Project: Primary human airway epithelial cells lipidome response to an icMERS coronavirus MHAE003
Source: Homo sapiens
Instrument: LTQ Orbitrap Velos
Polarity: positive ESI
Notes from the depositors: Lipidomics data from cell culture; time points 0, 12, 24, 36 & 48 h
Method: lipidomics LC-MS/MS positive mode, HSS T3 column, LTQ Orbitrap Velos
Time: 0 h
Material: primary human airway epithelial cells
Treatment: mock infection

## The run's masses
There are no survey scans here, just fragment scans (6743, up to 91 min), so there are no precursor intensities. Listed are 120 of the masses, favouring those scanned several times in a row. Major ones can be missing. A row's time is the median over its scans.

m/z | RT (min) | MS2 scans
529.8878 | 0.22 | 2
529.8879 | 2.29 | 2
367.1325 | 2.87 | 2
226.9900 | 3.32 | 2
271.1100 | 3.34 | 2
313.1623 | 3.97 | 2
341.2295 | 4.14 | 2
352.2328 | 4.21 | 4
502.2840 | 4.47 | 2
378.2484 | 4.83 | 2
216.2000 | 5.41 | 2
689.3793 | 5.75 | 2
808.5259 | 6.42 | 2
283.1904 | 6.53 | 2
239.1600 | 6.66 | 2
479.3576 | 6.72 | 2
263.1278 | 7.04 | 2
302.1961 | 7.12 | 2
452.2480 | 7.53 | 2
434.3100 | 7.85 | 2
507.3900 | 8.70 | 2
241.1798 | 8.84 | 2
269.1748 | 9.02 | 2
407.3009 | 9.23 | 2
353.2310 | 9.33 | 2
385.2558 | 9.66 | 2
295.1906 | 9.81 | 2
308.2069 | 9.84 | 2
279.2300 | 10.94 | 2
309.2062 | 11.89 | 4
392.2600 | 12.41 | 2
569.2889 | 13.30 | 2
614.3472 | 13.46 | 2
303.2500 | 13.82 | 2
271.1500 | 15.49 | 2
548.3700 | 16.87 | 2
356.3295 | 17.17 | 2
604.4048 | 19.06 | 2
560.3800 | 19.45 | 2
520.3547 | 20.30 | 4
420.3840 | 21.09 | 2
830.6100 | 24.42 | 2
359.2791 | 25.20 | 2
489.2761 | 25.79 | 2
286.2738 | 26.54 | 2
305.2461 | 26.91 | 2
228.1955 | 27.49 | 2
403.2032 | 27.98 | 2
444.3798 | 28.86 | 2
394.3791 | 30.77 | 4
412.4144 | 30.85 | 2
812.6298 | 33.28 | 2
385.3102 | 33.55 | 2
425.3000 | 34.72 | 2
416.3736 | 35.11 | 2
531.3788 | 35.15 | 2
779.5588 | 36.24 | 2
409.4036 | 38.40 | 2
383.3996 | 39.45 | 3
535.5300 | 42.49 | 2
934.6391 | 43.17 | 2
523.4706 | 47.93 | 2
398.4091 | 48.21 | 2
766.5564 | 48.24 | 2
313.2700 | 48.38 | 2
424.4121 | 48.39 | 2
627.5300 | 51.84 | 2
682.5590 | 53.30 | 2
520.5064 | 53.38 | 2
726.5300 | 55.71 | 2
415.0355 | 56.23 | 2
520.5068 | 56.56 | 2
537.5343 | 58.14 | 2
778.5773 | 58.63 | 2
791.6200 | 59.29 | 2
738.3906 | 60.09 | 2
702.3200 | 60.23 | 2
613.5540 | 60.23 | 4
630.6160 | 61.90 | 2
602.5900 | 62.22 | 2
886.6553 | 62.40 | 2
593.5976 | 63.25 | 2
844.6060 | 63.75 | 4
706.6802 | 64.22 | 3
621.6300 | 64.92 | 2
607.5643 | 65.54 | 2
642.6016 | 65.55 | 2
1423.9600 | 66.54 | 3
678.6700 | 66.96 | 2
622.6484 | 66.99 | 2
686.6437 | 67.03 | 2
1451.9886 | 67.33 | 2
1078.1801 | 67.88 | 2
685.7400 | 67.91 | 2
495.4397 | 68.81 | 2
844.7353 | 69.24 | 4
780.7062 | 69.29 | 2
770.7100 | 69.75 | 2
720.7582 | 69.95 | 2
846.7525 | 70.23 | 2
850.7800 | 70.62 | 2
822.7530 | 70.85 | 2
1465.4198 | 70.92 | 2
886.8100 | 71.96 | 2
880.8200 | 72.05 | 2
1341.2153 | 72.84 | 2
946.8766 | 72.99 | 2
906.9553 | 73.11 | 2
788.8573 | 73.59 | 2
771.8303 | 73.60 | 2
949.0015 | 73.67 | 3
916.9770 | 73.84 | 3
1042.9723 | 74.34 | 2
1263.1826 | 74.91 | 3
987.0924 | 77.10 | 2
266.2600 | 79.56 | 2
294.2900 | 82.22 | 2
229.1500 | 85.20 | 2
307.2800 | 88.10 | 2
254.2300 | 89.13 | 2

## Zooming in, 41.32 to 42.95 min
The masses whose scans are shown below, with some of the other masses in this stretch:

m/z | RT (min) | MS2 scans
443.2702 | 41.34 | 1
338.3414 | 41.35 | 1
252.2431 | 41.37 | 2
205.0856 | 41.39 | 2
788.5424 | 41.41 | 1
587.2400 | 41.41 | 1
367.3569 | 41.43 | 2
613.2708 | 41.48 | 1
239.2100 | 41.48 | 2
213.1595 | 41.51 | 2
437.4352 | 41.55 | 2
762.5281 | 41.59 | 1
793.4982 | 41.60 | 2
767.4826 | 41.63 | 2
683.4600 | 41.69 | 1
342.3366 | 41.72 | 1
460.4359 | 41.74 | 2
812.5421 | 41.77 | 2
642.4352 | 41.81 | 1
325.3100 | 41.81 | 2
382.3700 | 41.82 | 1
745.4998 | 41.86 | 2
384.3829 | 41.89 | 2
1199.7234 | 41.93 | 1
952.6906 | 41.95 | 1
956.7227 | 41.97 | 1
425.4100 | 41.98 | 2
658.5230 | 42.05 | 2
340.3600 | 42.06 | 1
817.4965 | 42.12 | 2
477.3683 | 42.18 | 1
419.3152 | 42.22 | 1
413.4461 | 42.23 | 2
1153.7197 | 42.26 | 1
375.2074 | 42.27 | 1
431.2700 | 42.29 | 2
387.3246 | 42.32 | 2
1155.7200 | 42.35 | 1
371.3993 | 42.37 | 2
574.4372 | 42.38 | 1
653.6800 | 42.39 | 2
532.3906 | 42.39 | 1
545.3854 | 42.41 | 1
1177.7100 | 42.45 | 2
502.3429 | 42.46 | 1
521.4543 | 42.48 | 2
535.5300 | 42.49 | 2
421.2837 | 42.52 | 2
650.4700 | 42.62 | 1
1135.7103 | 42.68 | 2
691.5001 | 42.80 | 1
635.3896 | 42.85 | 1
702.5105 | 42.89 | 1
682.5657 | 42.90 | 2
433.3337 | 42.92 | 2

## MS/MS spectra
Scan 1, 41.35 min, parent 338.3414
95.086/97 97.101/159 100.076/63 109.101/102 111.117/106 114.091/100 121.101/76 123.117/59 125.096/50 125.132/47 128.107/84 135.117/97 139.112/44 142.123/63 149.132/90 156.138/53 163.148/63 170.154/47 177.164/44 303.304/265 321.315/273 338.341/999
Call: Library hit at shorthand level: FA 22:1 amide | C22H43NO | [M+H]+.

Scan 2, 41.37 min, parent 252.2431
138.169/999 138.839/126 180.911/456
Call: Composition C15H30N3+; not identified further. A better scan would help confirm this. Much of the strong signal is not assigned to this ion.

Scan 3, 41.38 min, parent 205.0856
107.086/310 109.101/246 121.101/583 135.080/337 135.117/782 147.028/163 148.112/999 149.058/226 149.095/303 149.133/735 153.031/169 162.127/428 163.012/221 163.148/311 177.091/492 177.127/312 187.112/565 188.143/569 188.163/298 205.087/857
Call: Mass differences fit CO to 177.091. Tentative composition C12H13O3+. A better scan would help confirm this.

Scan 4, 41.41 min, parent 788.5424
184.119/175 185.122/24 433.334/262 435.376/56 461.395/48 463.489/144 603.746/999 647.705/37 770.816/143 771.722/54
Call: Tentative composition C42H79NO10P+. Much of the strong signal is not assigned to this ion.

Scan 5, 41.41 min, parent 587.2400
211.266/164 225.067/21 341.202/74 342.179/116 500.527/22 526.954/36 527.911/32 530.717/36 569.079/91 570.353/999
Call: Tentative composition C31H32FN6O5+. Much of the strong signal is not assigned to this ion.

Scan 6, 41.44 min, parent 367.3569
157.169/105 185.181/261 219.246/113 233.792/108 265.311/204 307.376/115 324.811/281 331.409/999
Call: Tentative composition C24H47O2+. Much of the strong signal is not assigned to this ion.

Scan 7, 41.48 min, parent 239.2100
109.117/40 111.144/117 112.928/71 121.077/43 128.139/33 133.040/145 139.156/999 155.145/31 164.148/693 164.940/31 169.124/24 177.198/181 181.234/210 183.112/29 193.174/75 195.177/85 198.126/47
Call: Composition C14H27N2O+; not identified further. A better scan would help confirm this. Much of the strong signal is not assigned to this ion.

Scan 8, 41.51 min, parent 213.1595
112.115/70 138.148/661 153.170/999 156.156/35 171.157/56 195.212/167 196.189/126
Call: Tentative composition C11H21N2O2+. A better scan would help confirm this. Much of the strong signal is not assigned to this ion.

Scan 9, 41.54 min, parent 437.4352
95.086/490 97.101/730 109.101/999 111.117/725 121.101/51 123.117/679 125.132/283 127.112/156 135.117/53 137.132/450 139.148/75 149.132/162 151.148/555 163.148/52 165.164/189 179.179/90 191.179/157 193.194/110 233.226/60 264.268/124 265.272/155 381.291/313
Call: Ion C29H57O2+, likely [M+H]+ of C29H56O2; structure open.

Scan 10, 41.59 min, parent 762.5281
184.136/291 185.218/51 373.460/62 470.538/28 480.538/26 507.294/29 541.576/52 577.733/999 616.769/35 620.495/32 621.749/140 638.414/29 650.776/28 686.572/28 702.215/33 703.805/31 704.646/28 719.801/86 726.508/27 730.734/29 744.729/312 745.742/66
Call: Composition C40H77NO10P+; not identified further. A better scan would help confirm this. Much of the strong signal is not assigned to this ion.

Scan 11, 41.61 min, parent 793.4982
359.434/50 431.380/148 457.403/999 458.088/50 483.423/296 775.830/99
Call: Tentative composition C42H75NaO10P+.

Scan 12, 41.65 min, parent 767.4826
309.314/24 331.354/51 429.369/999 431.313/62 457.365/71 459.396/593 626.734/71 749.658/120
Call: Ion C40H73NaO10P+, likely [M+Na]+ of C40H73O10P; structure open. Class: Glycerophospholipids. A better scan would help confirm this.

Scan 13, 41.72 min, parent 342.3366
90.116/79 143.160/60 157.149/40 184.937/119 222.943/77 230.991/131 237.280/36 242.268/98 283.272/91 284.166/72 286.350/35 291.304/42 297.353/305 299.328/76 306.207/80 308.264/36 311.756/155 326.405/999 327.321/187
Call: Tentative composition C21H44NO2+. Much of the strong signal is not assigned to this ion.

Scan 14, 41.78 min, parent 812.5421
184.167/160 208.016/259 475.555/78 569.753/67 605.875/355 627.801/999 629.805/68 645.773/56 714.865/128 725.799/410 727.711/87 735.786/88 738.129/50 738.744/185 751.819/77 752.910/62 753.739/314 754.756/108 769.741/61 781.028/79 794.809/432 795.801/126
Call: Tentative composition C44H79NO10P+.

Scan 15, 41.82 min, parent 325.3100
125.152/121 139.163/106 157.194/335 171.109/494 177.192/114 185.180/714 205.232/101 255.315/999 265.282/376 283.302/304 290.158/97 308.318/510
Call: Composition C21H41O2+; not identified further. A better scan would help confirm this. Much of the strong signal is not assigned to this ion.

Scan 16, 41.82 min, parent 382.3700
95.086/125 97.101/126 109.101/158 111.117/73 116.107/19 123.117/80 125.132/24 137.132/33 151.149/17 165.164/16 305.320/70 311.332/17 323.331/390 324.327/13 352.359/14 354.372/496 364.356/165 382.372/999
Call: Low-mass fragments fit 123.117 C9H15+, 111.117 C8H15+, 109.101 C8H13+, 97.101 C7H13+, 95.086 C7H11+.

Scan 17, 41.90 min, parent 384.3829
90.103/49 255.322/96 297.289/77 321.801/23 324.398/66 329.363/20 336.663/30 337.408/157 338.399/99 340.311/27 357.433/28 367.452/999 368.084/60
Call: Composition C24H50NO2+; not identified further. Much of the strong signal is not assigned to this ion.

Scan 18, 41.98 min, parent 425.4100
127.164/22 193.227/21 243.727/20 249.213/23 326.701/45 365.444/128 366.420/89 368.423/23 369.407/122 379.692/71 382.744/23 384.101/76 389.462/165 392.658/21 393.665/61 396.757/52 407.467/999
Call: Tentative composition C26H53N2O2+. This ion alone may not settle the call. Much of the strong signal is not assigned to this ion.

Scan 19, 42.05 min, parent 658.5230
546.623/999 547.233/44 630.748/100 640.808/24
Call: Reads as inorganic or metal-containing ion. A better scan would help confirm this.

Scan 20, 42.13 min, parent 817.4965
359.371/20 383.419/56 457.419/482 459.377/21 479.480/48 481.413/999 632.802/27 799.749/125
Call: Tentative composition C44H75NaO10P+.

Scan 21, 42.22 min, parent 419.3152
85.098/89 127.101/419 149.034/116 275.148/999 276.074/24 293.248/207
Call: Composition C26H43O4+; not identified further. A better scan would help confirm this. Much of the strong signal is not assigned to this ion.

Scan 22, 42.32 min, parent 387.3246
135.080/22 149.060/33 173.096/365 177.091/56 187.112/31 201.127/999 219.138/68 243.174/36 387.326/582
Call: Assigned product ions: 219.138 C14H19O2+, 201.127 C14H17O+, 177.091 C11H13O2+, 173.096 C12H13O+. Tentative composition C26H43O2+.

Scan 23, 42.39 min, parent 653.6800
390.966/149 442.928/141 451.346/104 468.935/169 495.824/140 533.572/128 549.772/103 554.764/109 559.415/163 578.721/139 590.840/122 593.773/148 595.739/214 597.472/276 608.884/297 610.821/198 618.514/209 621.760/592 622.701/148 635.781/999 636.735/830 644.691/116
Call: Reads as inorganic or metal-containing ion.

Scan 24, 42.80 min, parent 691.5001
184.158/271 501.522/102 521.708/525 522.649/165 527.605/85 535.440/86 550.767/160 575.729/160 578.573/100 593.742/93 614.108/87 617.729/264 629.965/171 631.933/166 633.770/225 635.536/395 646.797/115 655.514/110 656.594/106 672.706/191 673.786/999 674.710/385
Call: Reads as inorganic or metal-containing ion.

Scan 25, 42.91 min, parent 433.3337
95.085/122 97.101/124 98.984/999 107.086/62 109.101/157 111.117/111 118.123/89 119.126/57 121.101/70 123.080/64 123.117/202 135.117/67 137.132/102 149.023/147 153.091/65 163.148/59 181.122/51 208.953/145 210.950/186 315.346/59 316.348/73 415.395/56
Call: Low-mass fragments fit 123.117 C9H15+, 111.117 C8H15+, 109.101 C8H13+, 97.101 C7H13+, 95.085 C7H11+.

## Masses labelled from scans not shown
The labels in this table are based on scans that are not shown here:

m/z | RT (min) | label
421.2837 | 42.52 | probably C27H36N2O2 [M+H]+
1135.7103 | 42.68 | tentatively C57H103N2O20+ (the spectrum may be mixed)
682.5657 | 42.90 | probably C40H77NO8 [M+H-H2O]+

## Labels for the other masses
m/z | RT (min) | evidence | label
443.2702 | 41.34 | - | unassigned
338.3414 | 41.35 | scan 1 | putatively FA 22:1 amide, C22H43NO [M+H]+, usually a lab contaminant
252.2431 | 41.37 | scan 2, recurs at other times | probably C15H30N3+ (the spectrum may be mixed) (perhaps background, or a peak's tail)
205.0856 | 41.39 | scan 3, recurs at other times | tentatively C12H13O3+ (perhaps background, or a peak's tail)
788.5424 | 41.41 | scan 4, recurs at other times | tentatively C42H79NO10P+ (the spectrum may be mixed) (perhaps background, or a peak's tail)
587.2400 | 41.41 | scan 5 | tentatively C31H32FN6O5+ (the spectrum may be mixed)
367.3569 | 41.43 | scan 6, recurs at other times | tentatively C24H47O2+ (the spectrum may be mixed) (perhaps background, or a peak's tail)
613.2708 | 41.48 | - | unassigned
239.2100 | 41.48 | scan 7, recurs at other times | probably C14H27N2O+ (the spectrum may be mixed) (perhaps background, or a peak's tail)
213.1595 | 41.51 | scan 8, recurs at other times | tentatively C11H21N2O2+ (the spectrum may be mixed) (perhaps background, or a peak's tail)
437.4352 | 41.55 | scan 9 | probably C29H56O2 [M+H]+
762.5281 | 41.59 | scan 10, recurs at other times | probably C40H77NO10P+ (the spectrum may be mixed) (perhaps background, or a peak's tail)
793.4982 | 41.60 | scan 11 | tentatively C42H75NaO10P+
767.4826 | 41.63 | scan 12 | probably C40H73O10P [M+Na]+
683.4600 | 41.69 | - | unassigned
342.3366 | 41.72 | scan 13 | tentatively C21H44NO2+ (the spectrum may be mixed)
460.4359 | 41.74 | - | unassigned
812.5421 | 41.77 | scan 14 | tentatively C44H79NO10P+
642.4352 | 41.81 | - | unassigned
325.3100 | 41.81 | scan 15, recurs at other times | probably C21H41O2+ (the spectrum may be mixed) (perhaps background, or a peak's tail)
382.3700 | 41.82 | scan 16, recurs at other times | unassigned (perhaps background, or a peak's tail)
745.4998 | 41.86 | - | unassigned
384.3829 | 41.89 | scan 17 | probably C24H50NO2+ (the spectrum may be mixed)
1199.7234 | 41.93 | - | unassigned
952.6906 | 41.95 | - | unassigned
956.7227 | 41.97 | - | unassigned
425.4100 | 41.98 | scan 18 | tentatively C26H53N2O2+ (the spectrum may be mixed)
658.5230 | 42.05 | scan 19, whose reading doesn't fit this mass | unassigned
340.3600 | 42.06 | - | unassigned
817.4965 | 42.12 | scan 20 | tentatively C44H75NaO10P+
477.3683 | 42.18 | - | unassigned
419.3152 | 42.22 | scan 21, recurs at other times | probably C26H43O4+ (the spectrum may be mixed) (perhaps background, or a peak's tail)
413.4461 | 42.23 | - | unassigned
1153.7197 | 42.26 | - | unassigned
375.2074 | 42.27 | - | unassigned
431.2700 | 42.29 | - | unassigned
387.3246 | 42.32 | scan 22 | tentatively C26H43O2+
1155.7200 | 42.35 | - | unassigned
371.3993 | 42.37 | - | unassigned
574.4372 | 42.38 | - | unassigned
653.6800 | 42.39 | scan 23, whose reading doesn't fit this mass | unassigned
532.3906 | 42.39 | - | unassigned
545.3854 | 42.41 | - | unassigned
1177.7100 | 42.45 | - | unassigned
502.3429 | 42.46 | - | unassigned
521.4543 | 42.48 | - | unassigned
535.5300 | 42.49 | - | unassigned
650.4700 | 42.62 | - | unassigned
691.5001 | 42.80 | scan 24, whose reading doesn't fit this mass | unassigned
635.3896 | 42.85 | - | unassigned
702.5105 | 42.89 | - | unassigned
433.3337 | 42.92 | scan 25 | unassigned